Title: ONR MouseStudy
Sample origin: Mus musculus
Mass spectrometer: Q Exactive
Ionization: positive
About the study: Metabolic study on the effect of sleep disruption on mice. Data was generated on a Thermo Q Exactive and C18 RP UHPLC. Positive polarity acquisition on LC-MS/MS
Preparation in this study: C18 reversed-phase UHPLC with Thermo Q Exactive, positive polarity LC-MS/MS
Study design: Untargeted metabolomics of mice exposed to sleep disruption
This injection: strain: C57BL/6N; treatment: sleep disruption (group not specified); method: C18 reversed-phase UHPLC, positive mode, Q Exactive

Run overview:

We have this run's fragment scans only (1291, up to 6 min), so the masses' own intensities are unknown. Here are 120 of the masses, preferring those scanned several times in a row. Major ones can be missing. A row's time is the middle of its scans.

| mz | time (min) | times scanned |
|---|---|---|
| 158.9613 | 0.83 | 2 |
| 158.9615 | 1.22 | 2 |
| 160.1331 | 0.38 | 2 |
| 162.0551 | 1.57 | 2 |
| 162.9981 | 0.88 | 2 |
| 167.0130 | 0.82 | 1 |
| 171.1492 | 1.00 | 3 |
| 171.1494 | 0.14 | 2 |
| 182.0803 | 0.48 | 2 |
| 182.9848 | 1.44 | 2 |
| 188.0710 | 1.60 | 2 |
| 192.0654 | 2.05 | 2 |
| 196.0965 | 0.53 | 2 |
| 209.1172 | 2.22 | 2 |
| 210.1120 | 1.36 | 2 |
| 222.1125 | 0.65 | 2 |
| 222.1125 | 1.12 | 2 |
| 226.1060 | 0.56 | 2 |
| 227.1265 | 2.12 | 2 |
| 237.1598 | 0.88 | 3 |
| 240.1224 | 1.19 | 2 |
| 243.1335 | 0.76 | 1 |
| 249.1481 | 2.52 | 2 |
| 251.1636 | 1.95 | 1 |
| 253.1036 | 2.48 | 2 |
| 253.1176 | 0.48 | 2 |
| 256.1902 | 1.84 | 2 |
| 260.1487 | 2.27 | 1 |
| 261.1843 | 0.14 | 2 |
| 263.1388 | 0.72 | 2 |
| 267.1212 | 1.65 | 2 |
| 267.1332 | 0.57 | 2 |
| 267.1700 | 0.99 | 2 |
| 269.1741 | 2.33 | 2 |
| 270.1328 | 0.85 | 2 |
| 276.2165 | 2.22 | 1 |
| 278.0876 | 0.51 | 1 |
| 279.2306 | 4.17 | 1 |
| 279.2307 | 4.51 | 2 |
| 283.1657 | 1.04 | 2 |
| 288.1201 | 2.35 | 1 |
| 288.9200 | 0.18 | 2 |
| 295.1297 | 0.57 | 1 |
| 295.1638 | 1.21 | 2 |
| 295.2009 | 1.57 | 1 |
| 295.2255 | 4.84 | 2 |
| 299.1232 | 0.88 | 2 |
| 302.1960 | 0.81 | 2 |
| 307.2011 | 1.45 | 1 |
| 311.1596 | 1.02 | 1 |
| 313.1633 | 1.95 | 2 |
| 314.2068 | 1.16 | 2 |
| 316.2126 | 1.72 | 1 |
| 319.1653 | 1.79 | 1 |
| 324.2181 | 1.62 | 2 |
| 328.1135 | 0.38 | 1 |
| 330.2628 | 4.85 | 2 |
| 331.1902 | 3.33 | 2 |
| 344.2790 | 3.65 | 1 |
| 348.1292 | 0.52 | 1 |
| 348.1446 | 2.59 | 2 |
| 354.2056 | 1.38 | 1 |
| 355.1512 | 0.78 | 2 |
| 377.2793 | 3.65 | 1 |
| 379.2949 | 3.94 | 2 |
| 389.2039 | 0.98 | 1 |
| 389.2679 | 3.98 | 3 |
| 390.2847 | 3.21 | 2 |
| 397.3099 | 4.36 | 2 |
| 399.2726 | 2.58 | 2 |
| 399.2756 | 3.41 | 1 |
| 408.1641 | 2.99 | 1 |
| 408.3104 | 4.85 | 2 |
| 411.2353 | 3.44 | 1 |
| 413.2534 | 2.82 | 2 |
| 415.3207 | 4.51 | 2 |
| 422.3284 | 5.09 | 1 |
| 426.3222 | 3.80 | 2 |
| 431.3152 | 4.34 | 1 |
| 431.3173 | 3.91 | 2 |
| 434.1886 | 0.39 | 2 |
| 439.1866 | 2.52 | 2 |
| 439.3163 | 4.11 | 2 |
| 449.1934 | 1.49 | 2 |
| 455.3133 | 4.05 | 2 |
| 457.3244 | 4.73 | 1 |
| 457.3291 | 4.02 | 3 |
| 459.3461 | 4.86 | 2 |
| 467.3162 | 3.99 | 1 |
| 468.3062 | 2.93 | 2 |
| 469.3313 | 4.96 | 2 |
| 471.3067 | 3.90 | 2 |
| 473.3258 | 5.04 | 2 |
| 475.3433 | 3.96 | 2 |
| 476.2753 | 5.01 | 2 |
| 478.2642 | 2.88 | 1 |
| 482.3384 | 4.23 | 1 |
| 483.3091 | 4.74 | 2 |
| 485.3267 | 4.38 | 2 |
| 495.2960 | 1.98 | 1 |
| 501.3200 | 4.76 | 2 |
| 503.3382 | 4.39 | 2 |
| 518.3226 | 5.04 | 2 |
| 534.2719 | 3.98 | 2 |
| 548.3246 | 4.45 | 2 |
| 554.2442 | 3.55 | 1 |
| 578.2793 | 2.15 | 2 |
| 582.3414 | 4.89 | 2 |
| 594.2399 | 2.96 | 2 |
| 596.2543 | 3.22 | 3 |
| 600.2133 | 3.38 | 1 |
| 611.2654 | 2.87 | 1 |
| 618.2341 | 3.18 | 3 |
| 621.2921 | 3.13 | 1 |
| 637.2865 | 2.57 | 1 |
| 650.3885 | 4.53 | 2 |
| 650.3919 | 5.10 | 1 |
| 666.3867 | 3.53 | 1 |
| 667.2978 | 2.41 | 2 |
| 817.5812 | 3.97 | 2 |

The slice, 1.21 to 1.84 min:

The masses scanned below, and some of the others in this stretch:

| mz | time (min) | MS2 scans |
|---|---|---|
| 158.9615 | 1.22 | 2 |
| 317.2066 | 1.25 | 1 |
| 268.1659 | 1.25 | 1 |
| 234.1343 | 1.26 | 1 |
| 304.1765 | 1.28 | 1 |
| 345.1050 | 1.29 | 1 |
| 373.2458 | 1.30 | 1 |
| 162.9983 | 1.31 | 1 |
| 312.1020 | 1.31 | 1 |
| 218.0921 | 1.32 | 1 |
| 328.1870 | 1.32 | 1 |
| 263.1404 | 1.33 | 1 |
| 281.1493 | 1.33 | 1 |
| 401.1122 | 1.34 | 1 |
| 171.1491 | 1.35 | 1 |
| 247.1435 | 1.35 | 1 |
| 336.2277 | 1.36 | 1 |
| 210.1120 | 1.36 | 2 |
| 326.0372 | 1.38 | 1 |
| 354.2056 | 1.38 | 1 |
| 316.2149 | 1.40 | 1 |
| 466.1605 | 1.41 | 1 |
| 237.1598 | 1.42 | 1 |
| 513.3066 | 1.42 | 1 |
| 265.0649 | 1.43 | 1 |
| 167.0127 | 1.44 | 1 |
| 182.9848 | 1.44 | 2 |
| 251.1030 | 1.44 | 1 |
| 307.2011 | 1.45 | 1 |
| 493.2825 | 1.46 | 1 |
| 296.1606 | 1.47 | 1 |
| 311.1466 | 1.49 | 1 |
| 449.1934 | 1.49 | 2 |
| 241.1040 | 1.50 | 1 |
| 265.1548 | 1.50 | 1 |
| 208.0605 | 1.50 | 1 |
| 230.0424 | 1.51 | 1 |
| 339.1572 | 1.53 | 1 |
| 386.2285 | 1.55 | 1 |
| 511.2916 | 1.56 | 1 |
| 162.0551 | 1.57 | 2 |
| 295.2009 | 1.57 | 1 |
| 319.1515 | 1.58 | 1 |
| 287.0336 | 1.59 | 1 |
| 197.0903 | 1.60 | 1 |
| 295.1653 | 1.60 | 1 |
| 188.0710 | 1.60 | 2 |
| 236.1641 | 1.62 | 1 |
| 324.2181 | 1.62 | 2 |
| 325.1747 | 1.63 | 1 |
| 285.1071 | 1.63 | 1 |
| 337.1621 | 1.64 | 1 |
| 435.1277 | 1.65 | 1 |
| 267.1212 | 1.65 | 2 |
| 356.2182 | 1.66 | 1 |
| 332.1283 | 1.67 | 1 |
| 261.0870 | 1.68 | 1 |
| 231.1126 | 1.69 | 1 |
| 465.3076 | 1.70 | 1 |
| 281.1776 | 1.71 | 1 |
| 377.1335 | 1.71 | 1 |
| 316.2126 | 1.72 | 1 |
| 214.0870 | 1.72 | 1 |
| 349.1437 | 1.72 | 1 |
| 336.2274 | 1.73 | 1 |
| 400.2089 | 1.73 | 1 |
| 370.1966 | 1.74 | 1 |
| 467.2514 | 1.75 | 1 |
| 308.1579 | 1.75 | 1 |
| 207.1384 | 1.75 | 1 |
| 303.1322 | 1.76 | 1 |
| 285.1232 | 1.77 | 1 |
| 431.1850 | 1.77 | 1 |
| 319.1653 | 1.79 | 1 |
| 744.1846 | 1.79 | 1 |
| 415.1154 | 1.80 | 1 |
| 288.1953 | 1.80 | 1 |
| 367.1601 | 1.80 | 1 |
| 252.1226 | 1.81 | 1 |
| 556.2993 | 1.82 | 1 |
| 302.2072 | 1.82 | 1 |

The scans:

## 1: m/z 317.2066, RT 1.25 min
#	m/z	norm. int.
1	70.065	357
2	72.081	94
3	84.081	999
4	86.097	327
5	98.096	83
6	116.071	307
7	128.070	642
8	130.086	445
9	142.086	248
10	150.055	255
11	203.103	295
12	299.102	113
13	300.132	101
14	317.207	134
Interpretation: Likely formula C15H28N2O5 ([M+H]+, ion C15H29N2O5+). Estimated probability 0.84.
Peak assignments:
- 317.207 C15H29N2O5+ (precursor)
- 203.103 C8H15N2O4+ loss of C7H14O
- 150.055 C8H8NO2+
- 142.086 C7H12NO2+ loss of C8H17NO3
- 130.086 C6H12NO2+ loss of C9H17NO3
- 128.070 C6H10NO2+ loss of C9H19NO3
- 116.071 C5H10NO2+
- 98.096 C6H12N+
- 86.097 C5H12N+
- 84.081 C5H10N+
- 72.081 C4H10N+
- 70.065 C4H8N+

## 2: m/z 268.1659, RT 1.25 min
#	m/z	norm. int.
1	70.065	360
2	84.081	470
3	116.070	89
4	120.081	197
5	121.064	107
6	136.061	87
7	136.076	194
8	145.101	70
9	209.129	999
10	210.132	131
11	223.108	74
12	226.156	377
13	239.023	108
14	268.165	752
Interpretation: Ion formula probably C13H22N3O3+. Estimated probability 0.74.
Peak assignments:
- 268.165 C13H22N3O3+ (precursor)
- 223.108 C11H15N2O3+ loss of C2H7N
- 209.129 C11H17N2O2+ loss of C2H5NO
- 145.101 C11H13+ loss of C2H9N3O3
- 136.076 C8H10NO+ loss of C5H12N2O2
- 121.064 C8H9O+ loss of C5H13N3O2
- 120.081 C8H10N+ loss of C5H12N2O3
- 116.070 C5H10NO2+ loss of C8H12N2O
- 84.081 C5H10N+ loss of C8H12N2O3
- 70.065 C4H8N+ loss of C9H14N2O3

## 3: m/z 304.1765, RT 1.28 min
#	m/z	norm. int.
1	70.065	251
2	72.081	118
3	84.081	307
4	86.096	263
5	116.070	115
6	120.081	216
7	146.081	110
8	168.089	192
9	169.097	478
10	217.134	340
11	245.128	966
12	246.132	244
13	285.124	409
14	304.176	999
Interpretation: The ion is C14H26NO6+. A better scan would help confirm this.

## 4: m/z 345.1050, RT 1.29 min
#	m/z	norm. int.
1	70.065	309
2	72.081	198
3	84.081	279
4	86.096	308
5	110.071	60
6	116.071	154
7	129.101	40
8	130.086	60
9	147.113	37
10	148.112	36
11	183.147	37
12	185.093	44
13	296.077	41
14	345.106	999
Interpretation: Ion formula probably C15H18N2NaO6+. Another ion of the same compound would help confirm this. Estimated probability 0.71.
Peak assignments:
- 345.106 C15H18N2NaO6+ (precursor)
- 148.112 C10H14N+ loss of C5H4NNaO6
- 130.086 C6H12NO2+
- 129.101 C6H13N2O+
- 116.071 C5H10NO2+
- 86.096 C5H12N+
- 84.081 C5H10N+
- 72.081 C4H10N+
- 70.065 C4H8N+

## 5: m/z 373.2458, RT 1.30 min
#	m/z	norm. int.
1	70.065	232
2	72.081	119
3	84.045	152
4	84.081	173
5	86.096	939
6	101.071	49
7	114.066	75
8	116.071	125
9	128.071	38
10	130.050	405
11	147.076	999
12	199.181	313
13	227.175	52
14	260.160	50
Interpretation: Tentatively Ile-Ile-Gln, CCC(C)C(N)C(=O)NC(C(=O)NC(CCC(N)=O)C(=O)O)C(C)CC or a related isomer (C17H32N4O5, [M+H]+). Estimated probability 0.52.
Structure candidates for C17H32N4O5 [M+H]+, most likely first:
- Ile-Ile-Gln, CCC(C)C(N)C(=O)NC(C(=O)NC(CCC(N)=O)C(=O)O)C(C)CC, p=0.12
- Ile-Leu-Gln, CCC(C)C(N)C(=O)NC(CC(C)C)C(=O)NC(CCC(N)=O)C(=O)O, p=0.04
- Leu-Leu-Gln, CC(C)CC(N)C(=O)NC(CC(C)C)C(=O)NC(CCC(N)=O)C(=O)O, p=0.03
- other, p=0.81
Peak assignments:
- 260.160 C11H22N3O4+ loss of C6H11NO
- 227.175 C12H23N2O2+ loss of C5H10N2O3
- 199.181 C11H23N2O+ loss of C6H10N2O4
- 147.076 C5H11N2O3+
- 130.050 C5H8NO3+
- 116.071 C5H10NO2+
- 114.066 C4H8N3O+
- 101.071 C4H9N2O+
- 86.096 C5H12N+
- 84.081 C5H10N+
- 84.045 C4H6NO+
- 72.081 C4H10N+
- 70.065 C4H8N+

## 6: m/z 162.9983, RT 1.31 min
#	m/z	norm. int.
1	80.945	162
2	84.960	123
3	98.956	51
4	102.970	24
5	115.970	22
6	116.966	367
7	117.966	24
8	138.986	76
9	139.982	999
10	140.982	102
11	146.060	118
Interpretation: Reads as inorganic or metal-containing ion. Estimated probability 0.80.

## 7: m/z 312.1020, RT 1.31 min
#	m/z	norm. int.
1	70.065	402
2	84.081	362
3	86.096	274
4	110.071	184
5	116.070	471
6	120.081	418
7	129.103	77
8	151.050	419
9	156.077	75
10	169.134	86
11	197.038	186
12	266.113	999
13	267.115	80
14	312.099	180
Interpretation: Ion formula probably C13H18N3O4S+. Estimated probability 0.66.
Peak assignments:
- 312.099 C13H18N3O4S+ (precursor)
- 266.113 C12H16N3O4+ loss of CH2S
- 197.038 C8H9N2O2S+ loss of C5H9NO2
- 156.077 C6H10N3O2+ loss of C7H8O2S
- 151.050 C7H7N2O2+ loss of C6H11NO2S
- 129.103 C6H13N2O+ loss of C7H5NO3S
- 120.081 C8H10N+ loss of C5H8N2O4S
- 116.070 C5H10NO2+ loss of C8H8N2O2S
- 110.071 C5H8N3+
- 86.096 C5H12N+
- 84.081 C5H10N+
- 70.065 C4H8N+

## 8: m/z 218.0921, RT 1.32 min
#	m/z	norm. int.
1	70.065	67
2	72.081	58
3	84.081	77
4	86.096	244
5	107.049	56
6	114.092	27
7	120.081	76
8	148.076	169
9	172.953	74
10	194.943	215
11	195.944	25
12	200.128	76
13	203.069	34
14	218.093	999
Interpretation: The ion is C11H12N3O2+. A better scan would help confirm this.

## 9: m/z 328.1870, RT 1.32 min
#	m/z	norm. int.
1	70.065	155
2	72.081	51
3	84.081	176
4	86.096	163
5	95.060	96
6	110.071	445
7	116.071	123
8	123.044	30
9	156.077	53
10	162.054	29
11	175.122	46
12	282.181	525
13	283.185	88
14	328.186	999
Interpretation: Likely formula C15H25N3O5 ([M+H]+, ion C15H26N3O5+). Estimated probability 0.89. Class: Carboxylic acids and derivatives.
Structure candidates for C15H25N3O5 [M+H]+, most likely first:
- O=C(CCCCCCC(O)CO)NC(Cc1cnc[nH]1)C(=O)O (in silico), p=0.11
- other, p=0.89
Peak assignments:
- 328.186 C15H26N3O5+ (precursor)
- 282.181 C14H24N3O3+ loss of CH2O2
- 175.122 C11H15N2+ loss of C4H11NO5
- 162.054 C9H8NO2+
- 156.077 C6H10N3O2+ loss of C9H16O3
- 123.044 C7H7O2+
- 116.071 C5H10NO2+
- 110.071 C5H8N3+
- 95.060 C5H7N2+
- 86.096 C5H12N+
- 84.081 C5H10N+
- 72.081 C4H10N+
- 70.065 C4H8N+

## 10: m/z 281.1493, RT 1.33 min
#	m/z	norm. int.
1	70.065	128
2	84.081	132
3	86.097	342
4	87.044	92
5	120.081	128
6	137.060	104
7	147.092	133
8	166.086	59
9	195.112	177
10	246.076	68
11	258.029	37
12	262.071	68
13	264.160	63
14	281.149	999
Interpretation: Ion formula probably C14H21N2O4+. Estimated probability 0.78.
Peak assignments:
- 281.149 C14H21N2O4+ (precursor)
- 195.112 C10H15N2O2+ loss of C4H6O2
- 166.086 C9H12NO2+ loss of C5H9NO2
- 147.092 C9H11N2+ loss of C5H10O4
- 137.060 C8H9O2+ loss of C6H12N2O2
- 120.081 C8H10N+ loss of C6H11NO4
- 87.044 C4H7O2+ loss of C10H14N2O2
- 86.097 C5H12N+ loss of C9H9NO4
- 84.081 C5H10N+ loss of C9H11NO4
- 70.065 C4H8N+

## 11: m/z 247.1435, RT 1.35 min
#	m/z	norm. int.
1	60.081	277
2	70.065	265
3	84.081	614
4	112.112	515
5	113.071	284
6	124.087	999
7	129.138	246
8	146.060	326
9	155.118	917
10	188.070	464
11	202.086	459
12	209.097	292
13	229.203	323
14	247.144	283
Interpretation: Ion formula probably C14H19N2O2+. A better scan would help confirm this. Estimated probability 0.88.
Peak assignments:
- 247.144 C14H19N2O2+ (precursor)
- 202.086 C12H12NO2+ loss of C2H7N
- 188.070 C11H10NO2+ loss of C3H9N
- 155.118 C8H15N2O+ loss of C6H4O
- 146.060 C9H8NO+ loss of C5H11NO
- 113.071 C5H9N2O+ loss of C9H10O
- 112.112 C7H14N+ loss of C7H5NO2
- 84.081 C5H10N+ loss of C9H9NO2
- 70.065 C4H8N+ loss of C10H11NO2
- 60.081 C3H10N+ loss of C11H9NO2

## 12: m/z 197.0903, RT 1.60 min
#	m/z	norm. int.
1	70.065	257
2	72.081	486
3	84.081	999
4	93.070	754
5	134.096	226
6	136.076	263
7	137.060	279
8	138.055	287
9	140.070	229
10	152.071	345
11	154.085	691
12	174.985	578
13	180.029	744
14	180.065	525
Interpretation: Likely formula C7H14N2O3 ([M+Na]+, ion C7H14N2NaO3+). Another ion of the same compound would help confirm this. Estimated probability 0.70.
Peak assignments:
- 154.085 C6H13NNaO2+ loss of HNCO
- 140.070 C7H10NO2+
- 138.055 C7H8NO2+
- 93.070 C7H9+
- 84.081 C5H10N+ loss of C2H4NNaO3
- 72.081 C4H10N+ loss of C3H4NNaO3
- 70.065 C4H8N+ loss of C3H6NNaO3

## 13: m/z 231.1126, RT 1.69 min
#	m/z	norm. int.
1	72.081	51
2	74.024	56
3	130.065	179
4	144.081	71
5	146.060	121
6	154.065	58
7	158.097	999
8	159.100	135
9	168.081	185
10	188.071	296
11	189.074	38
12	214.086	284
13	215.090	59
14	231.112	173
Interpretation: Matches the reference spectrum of Tetrahydroharman-3-carboxylic acid. Formula C13H14N2O2, ion [M+H]+, structure CC1NC(C(=O)O)Cc2c1[nH]c1ccccc21. Belongs to Harmala alkaloids.
Peak assignments:
- 231.112 C13H15N2O2+ (precursor)
- 214.086 C13H12NO2+ loss of NH3
- 188.071 C11H10NO2+ loss of C2H5N
- 168.081 C12H10N+ loss of CH5NO2
- 158.097 C11H12N+ loss of C2H3NO2
- 154.065 C11H8N+ loss of C2H7NO2
- 146.060 C9H8NO+ loss of C4H7NO
- 144.081 C10H10N+ loss of C3H5NO2
- 130.065 C9H8N+ indolylmethyl (quinolinium)
- 74.024 C2H4NO2+ loss of C11H11N

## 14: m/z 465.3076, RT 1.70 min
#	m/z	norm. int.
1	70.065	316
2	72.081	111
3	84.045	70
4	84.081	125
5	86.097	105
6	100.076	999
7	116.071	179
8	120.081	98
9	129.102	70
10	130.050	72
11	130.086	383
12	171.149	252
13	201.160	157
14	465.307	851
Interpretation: Likely formula C24H40N4O5 ([M+H]+, ion C24H41N4O5+). Estimated probability 0.75.
Structure candidates for C24H40N4O5 [M+H]+, most likely first:
- CC(=O)NCCCNCCCCN(CCCNC(=O)C(C)O)C(=O)CCc1ccc(O)cc1 (in silico), p=0.11
- other, p=0.89
Peak assignments:
- 465.307 C24H41N4O5+ (precursor)
- 201.160 C10H21N2O2+
- 171.149 C9H19N2O+
- 130.086 C6H12NO2+
- 130.050 C5H8NO3+
- 129.102 C6H13N2O+
- 120.081 C8H10N+
- 116.071 C5H10NO2+
- 100.076 C5H10NO+
- 86.097 C5H12N+
- 84.081 C5H10N+
- 84.045 C4H6NO+
- 72.081 C4H10N+
- 70.065 C4H8N+

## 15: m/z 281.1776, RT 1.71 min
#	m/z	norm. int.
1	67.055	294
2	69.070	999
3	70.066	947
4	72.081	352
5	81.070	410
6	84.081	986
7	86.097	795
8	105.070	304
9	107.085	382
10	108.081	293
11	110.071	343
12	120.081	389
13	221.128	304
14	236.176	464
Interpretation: Tentative formulas, best first: C16H26ClN2+, score 0.19. Low-mass fragments fit 120.081 C8H10N+, 108.081 C7H10N+, 107.085 C8H11+, 105.070 C8H9+, 86.097 C5H12N+, 84.081 C5H10N+, 81.070 C6H9+, 72.081 C4H10N+, 70.066 C4H8N+, 69.070 C5H9+, 67.055 C5H7+. Possible markers: 120.081 (phenylalanine immonium), 86.097 (leucine or isoleucine immonium), 84.081 (lysine or pipecolate immonium).

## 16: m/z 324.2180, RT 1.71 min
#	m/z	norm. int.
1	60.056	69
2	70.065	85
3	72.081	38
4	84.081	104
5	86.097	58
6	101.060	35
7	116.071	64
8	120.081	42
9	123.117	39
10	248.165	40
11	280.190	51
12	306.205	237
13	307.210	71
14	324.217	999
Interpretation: Likely formula C18H29NO4 ([M+H]+, ion C18H30NO4+). Estimated probability 0.73.
Peak assignments:
- 324.217 C18H30NO4+ (precursor)
- 306.205 C18H28NO3+ loss of H2O
- 280.190 C16H26NO3+ loss of C2H4O
- 248.165 C15H22NO2+ loss of C3H8O2
- 123.117 C9H15+
- 120.081 C8H10N+
- 116.071 C5H10NO2+
- 101.060 C5H9O2+
- 86.097 C5H12N+
- 84.081 C5H10N+
- 72.081 C4H10N+
- 70.065 C4H8N+

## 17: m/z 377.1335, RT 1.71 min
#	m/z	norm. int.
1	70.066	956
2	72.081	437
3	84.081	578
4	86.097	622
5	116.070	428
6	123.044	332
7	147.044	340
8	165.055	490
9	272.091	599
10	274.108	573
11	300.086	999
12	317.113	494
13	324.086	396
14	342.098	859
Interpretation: Tentative formulas, best first: C18H21N2O7+, score 0.42. Precursor loses H2O + NH3 to 342.098, C2H4O2 to 317.113. Low-mass fragments fit 116.070 C5H10NO2+, 86.097 C5H12N+, 84.081 C5H10N+, 72.081 C4H10N+, 70.066 C4H8N+. Possible markers: 86.097 (leucine or isoleucine immonium), 84.081 (lysine or pipecolate immonium), 70.066 (proline immonium).

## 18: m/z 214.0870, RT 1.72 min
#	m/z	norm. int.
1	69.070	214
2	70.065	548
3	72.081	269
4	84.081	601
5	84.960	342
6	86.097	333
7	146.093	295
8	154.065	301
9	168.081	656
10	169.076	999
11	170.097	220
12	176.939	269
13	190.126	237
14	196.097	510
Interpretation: Comes out with scan 13, and together they fit one molecule, C13H14N2O2, as [M+H]+ there and [M+H-NH3]+ here. The ion is then C13H12NO2+.

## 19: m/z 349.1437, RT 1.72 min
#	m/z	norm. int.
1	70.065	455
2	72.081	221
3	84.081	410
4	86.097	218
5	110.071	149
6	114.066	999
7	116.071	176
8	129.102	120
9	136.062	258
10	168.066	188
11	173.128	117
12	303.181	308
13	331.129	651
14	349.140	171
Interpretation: Low-mass fragments fit 168.066 C8H10NO3+, 116.071 C5H10NO2+, 86.097 C5H12N+, 84.081 C5H10N+, 72.081 C4H10N+, 70.065 C4H8N+. Possible markers: 86.097 (leucine or isoleucine immonium), 84.081 (lysine or pipecolate immonium), 70.065 (proline immonium).

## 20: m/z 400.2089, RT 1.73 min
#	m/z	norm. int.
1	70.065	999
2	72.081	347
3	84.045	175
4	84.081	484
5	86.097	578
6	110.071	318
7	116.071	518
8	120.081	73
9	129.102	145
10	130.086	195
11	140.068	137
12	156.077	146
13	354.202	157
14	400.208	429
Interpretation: Ion formula probably C18H30N3O7+. Another ion of the same compound would help confirm this. Estimated probability 0.69.
Peak assignments:
- 400.208 C18H30N3O7+ (precursor)
- 354.202 C17H28N3O5+ loss of CH2O2
- 156.077 C6H10N3O2+
- 130.086 C6H12NO2+
- 129.102 C6H13N2O+
- 120.081 C8H10N+
- 116.071 C5H10NO2+
- 110.071 C5H8N3+
- 86.097 C5H12N+
- 84.081 C5H10N+
- 84.045 C4H6NO+
- 72.081 C4H10N+
- 70.065 C4H8N+

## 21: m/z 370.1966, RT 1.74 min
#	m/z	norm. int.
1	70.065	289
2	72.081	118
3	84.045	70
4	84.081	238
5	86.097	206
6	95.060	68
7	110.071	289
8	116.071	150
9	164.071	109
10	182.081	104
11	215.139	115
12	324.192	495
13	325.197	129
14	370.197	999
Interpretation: Likely formula C17H27N3O6 ([M+H]+, ion C17H28N3O6+). Estimated probability 0.81. Class: Carboxylic acids and derivatives. A better scan would help confirm this.
Structure candidates for C17H27N3O6 [M+H]+, most likely first:
- O=C(O)CCCCCCCCC(O)C(=O)NC(Cc1cnc[nH]1)C(=O)O (in silico), p=0.07
- O=C(O)CCCCCCCC(O)CC(=O)NC(Cc1cnc[nH]1)C(=O)O (in silico), p=0.04
- other, p=0.89
Peak assignments:
- 370.197 C17H28N3O6+ (precursor)
- 324.192 C16H26N3O4+ loss of CH2O2
- 215.139 C10H19N2O3+ loss of C7H9NO3
- 182.081 C9H12NO3+ loss of C8H16N2O3
- 164.071 C9H10NO2+
- 116.071 C5H10NO2+
- 110.071 C5H8N3+
- 95.060 C5H7N2+
- 86.097 C5H12N+
- 84.081 C5H10N+
- 84.045 C4H6NO+
- 72.081 C4H10N+
- 70.065 C4H8N+

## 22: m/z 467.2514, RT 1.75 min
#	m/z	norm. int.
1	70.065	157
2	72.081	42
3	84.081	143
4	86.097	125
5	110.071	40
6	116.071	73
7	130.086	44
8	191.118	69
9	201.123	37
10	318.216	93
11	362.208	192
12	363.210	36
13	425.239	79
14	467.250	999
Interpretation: Ion formula probably C22H35N4O7+. Estimated probability 0.72.
Peak assignments:
- 467.250 C22H35N4O7+ (precursor)
- 425.239 C20H33N4O6+ loss of C2H2O
- 362.208 C19H28N3O4+ loss of C3H7NO3
- 318.216 C18H28N3O2+ loss of C4H7NO5
- 201.123 C9H17N2O3+
- 191.118 C11H15N2O+
- 130.086 C6H12NO2+
- 116.071 C5H10NO2+
- 110.071 C5H8N3+
- 86.097 C5H12N+
- 84.081 C5H10N+
- 72.081 C4H10N+
- 70.065 C4H8N+

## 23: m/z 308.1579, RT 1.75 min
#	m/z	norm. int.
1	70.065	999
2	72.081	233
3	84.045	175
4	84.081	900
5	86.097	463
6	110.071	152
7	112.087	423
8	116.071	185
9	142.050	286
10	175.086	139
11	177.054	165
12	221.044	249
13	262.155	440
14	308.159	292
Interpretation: Ion formula probably C15H22N3O4+. A better scan would help confirm this. Estimated probability 0.82.
Peak assignments:
- 308.159 C15H22N3O4+ (precursor)
- 262.155 C14H20N3O2+ loss of CH2O2
- 177.054 C10H9O3+ loss of C5H13N3O
- 175.086 C10H11N2O+ loss of C5H11NO3
- 142.050 C6H8NO3+ loss of C9H14N2O
- 116.071 C5H10NO2+ loss of C10H12N2O2
- 112.087 C5H10N3+ loss of C10H12O4
- 110.071 C5H8N3+ loss of C10H14O4
- 86.097 C5H12N+
- 84.081 C5H10N+
- 84.045 C4H6NO+
- 72.081 C4H10N+
- 70.065 C4H8N+

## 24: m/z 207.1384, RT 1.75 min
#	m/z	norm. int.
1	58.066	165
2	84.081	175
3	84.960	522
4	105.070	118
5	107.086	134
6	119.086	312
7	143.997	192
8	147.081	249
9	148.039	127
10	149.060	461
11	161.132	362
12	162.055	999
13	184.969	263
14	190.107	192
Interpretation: Precursor loses CH2O2 to 161.132. Low-mass fragments fit 161.132 C12H17+, 119.086 C9H11+, 107.086 C8H11+, 105.070 C8H9+, 84.081 C5H10N+, 58.066 C3H8N+. Possible markers: 84.081 (lysine or pipecolate immonium).

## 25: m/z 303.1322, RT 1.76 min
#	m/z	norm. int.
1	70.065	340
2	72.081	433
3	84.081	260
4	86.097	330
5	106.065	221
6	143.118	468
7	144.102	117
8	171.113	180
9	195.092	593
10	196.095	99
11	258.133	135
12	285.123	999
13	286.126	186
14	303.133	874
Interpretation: Tentatively Aspergillspin B, OCC(O)C(O)CC(O)c1nccc2c1[nH]c1ccccc12 (C16H18N2O4, [M+H]+). Estimated probability 0.51.
Structure candidates for C16H18N2O4 [M+H]+, most likely first:
- Aspergillspin B, OCC(O)C(O)CC(O)c1nccc2c1[nH]c1ccccc12, p=0.51
- other, p=0.49
Peak assignments:
- 303.133 C16H19N2O4+ (precursor)
- 285.123 C16H17N2O3+ loss of H2O
- 195.092 C13H11N2+ loss of C3H8O4
- 171.113 C8H15N2O2+ loss of C8H4O2
- 144.102 C7H14NO2+ loss of C9H5NO2
- 106.065 C7H8N+ loss of C9H11NO4
- 86.097 C5H12N+
- 84.081 C5H10N+
- 72.081 C4H10N+
- 70.065 C4H8N+

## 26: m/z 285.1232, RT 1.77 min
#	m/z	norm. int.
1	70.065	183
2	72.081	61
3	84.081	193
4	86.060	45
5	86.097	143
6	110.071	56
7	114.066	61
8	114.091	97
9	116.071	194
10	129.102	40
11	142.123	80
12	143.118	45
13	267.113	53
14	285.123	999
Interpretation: Comes out with scan 25, and together they fit one molecule, C16H18N2O4, as [M+H]+ there and [M+H-H2O]+ here. That would make the ion C16H17N2O3+.
Peak assignments:
- 285.123 C16H17N2O3+ (precursor)
- 267.113 C16H15N2O2+ loss of H2O
- 116.071 C5H10NO2+ loss of C11H7NO
- 114.091 C6H12NO+ loss of C10H5NO2
- 86.060 C4H8NO+ loss of C12H9NO2
- 84.081 C5H10N+
- 72.081 C4H10N+
- 70.065 C4H8N+

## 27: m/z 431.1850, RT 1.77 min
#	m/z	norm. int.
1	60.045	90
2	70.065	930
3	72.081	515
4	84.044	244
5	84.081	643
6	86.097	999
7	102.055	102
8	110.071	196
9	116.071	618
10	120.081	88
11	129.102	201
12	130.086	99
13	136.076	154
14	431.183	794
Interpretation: Low-mass fragments fit 120.081 C8H10N+, 116.071 C5H10NO2+, 102.055 C4H8NO2+, 86.097 C5H12N+, 84.081 C5H10N+, 84.044 C4H6NO+, 72.081 C4H10N+, 70.065 C4H8N+, 60.045 C2H6NO+. Possible markers: 86.097 (leucine or isoleucine immonium), 84.081 (lysine or pipecolate immonium), 84.044 (glutamate or glutamine fragment).

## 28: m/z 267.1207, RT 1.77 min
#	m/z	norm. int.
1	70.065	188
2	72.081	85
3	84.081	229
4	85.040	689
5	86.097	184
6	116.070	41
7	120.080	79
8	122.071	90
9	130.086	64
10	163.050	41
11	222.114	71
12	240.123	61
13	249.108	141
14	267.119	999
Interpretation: Tentative formulas, best first: C10H15N6O3+, score 0.53. If right, neutral C10H14N6O3, [M+H]+. If C10H15N6O3+: assigned ions: 249.108 C10H13N6O2+, 163.050 C8H7N2O2+, 130.086 C6H12NO2+, 122.071 C6H8N3+, 116.070 C5H10NO2+, 86.097 C5H12N+, 85.040 C3H5N2O+, 84.081 C5H10N+, 72.081 C4H10N+, 70.065 C4H8N+.

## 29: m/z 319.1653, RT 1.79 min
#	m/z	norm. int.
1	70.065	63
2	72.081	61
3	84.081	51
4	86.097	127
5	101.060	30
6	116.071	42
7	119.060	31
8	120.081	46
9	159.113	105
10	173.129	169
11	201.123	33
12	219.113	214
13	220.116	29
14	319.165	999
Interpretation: Likely formula C17H22N2O4 ([M+H]+, ion C17H23N2O4+). A better scan would help confirm this. Estimated probability 0.72.
Peak assignments:
- 319.165 C17H23N2O4+ (precursor)
- 219.113 C12H15N2O2+ loss of C5H8O2
- 201.123 C9H17N2O3+ loss of C8H6O
- 173.129 C8H17N2O2+ loss of C9H6O2
- 159.113 C7H15N2O2+ loss of C10H8O2
- 120.081 C8H10N+ loss of C9H13NO4
- 119.060 C7H7N2+
- 116.071 C5H10NO2+
- 101.060 C5H9O2+
- 86.097 C5H12N+
- 84.081 C5H10N+
- 72.081 C4H10N+
- 70.065 C4H8N+

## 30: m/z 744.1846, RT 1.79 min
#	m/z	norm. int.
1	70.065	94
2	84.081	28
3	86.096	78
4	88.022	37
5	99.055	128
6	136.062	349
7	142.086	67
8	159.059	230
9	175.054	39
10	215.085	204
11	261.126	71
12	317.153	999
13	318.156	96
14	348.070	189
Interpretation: The ion is C24H40N7O14P2S+. Estimated probability 0.99. Class: Fatty Acyls.
Peak assignments:
- 159.059 C6H11N2OS+
- 136.062 C5H6N5+
- 99.055 C4H7N2O+
- 86.096 C5H12N+
- 70.065 C4H8N+

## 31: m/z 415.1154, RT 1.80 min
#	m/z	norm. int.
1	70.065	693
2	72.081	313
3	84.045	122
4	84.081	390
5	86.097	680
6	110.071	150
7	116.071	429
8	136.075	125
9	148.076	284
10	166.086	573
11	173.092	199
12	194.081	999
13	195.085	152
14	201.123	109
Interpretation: Ion formula probably C20H19N2O8+. A better scan would help confirm this. Estimated probability 0.50.
Peak assignments:
- 194.081 C10H12NO3+
- 166.086 C9H12NO2+
- 148.076 C9H10NO+
- 136.075 C8H10NO+
- 116.071 C5H10NO2+
- 84.081 C5H10N+
- 84.045 C4H6NO+
- 72.081 C4H10N+
- 70.065 C4H8N+

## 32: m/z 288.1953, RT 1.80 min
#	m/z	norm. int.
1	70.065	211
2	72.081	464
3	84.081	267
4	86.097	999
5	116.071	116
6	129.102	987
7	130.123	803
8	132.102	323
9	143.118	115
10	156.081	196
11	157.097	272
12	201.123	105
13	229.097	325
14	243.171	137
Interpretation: Low-mass fragments fit 156.081 C11H10N+, 116.071 C5H10NO2+, 86.097 C5H12N+, 84.081 C5H10N+, 72.081 C4H10N+, 70.065 C4H8N+. Possible markers: 86.097 (leucine or isoleucine immonium), 84.081 (lysine or pipecolate immonium), 70.065 (proline immonium).

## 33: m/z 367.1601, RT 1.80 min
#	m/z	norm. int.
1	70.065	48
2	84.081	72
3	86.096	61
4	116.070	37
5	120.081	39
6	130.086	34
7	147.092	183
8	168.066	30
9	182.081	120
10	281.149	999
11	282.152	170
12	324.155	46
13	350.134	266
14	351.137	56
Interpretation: Ion formula probably C16H23N4O6+. A better scan would help confirm this. Estimated probability 0.76.
Peak assignments:
- 350.134 C16H20N3O6+ loss of NH3
- 324.155 C15H22N3O5+ loss of HNCO
- 281.149 C14H21N2O4+ loss of C2H2N2O2
- 182.081 C9H12NO3+ loss of C7H11N3O3
- 147.092 C9H11N2+
- 86.096 C5H12N+
- 84.081 C5H10N+
- 70.065 C4H8N+

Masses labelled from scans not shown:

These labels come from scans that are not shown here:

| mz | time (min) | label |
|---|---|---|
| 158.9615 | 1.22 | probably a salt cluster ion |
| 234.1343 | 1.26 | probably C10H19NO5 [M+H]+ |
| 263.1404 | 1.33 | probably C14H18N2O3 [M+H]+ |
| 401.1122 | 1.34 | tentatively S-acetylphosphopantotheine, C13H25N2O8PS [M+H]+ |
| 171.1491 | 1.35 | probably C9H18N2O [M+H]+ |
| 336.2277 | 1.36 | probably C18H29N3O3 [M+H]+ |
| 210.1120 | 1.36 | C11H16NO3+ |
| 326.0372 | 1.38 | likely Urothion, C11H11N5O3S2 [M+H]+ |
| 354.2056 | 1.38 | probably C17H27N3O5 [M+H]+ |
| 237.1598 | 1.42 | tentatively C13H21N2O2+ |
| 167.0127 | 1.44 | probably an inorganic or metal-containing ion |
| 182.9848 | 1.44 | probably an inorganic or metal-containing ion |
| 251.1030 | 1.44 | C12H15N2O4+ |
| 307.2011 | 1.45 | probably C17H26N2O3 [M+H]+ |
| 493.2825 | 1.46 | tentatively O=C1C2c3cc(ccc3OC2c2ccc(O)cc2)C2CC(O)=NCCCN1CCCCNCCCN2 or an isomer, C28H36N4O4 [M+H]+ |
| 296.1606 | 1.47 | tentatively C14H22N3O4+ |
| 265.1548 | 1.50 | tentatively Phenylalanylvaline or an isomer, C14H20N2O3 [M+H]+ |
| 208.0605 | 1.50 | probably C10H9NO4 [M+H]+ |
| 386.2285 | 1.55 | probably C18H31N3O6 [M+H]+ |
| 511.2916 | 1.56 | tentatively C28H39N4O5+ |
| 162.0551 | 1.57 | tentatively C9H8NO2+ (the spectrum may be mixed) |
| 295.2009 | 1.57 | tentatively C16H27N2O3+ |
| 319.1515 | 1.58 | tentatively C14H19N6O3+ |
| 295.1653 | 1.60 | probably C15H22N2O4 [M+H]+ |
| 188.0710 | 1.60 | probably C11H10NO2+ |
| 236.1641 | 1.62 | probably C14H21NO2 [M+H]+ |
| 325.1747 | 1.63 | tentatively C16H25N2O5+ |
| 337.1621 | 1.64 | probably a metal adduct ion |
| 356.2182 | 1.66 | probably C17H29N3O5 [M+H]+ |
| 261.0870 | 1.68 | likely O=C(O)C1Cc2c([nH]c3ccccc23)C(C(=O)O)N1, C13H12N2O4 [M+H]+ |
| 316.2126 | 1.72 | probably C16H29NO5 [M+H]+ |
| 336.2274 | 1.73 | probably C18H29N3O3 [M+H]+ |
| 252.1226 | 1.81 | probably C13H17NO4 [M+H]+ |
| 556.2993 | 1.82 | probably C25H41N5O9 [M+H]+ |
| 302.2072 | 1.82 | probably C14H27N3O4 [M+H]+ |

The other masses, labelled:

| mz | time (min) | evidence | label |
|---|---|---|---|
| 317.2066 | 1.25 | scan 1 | probably C15H28N2O5 [M+H]+ |
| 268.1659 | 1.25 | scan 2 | tentatively C13H22N3O3+ |
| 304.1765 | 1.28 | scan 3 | probably C14H26NO6+ |
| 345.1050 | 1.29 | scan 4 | tentatively C15H18N2NaO6+ |
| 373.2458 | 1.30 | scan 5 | tentatively Ile-Ile-Gln or an isomer, C17H32N4O5 [M+H]+ |
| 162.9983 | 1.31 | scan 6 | probably an inorganic or metal-containing ion |
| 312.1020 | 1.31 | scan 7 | tentatively C13H18N3O4S+ |
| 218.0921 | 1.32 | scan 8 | probably C11H12N3O2+ |
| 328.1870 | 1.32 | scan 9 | probably C15H25N3O5 [M+H]+ |
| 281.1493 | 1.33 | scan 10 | tentatively C14H21N2O4+ |
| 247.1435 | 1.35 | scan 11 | tentatively C14H19N2O2+ |
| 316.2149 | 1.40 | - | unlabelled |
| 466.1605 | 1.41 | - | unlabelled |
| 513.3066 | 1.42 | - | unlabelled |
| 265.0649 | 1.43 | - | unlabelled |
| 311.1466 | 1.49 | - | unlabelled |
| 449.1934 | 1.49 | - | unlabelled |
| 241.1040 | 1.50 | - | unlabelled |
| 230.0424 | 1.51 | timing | probably [M+Na]+ of the molecule that gives 208.0605 (C10H9NO4) |
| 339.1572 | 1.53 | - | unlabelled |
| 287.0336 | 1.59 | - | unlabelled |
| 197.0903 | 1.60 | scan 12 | probably C7H14N2O3 [M+Na]+ |
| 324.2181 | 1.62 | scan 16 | probably C18H29NO4 [M+H]+ |
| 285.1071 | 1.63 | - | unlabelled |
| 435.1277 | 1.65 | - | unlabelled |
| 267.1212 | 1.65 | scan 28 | unlabelled |
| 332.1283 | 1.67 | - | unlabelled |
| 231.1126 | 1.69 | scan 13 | putatively Tetrahydroharman-3-carboxylic acid, C13H14N2O2 [M+H]+ |
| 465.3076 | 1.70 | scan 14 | probably C24H40N4O5 [M+H]+ |
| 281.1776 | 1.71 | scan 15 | unlabelled |
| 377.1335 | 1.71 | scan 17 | unlabelled |
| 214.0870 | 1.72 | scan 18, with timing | probably [M+H-NH3]+ of the molecule that gives 231.1126 (putatively Tetrahydroharman-3-carboxylic acid) |
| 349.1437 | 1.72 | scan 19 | unlabelled |
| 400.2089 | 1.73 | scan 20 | tentatively C18H30N3O7+ |
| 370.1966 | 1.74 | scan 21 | probably C17H27N3O6 [M+H]+ |
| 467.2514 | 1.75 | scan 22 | tentatively C22H35N4O7+ |
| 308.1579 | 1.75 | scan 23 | tentatively C15H22N3O4+ |
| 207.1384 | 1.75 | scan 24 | unlabelled |
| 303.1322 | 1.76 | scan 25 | tentatively Aspergillspin B, C16H18N2O4 [M+H]+ |
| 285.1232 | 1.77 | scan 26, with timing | probably [M+H-H2O]+ of the molecule that gives 303.1322 (tentatively Aspergillspin B) |
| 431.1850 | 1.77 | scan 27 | unlabelled |
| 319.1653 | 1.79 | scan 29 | probably C17H22N2O4 [M+H]+ |
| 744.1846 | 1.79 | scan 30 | C24H40N7O14P2S+ |
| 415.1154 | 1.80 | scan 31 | tentatively C20H19N2O8+ |
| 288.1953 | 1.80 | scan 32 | unlabelled |
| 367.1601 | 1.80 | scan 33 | tentatively C16H23N4O6+ |

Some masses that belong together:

- At 1.50 min, 2 masses probably come from one molecule, C10H9NO4: 208.0605 [M+H]+ and 230.0424 [M+Na]+.
- At 1.69 min, 2 masses probably come from one molecule, putatively Tetrahydroharman-3-carboxylic acid (C13H14N2O2): 231.1126 [M+H]+ and 214.0870 [M+H-NH3]+.
- At 1.76 min, 2 masses probably come from one molecule, tentatively Aspergillspin B (C16H18N2O4): 303.1322 [M+H]+ and 285.1232 [M+H-H2O]+.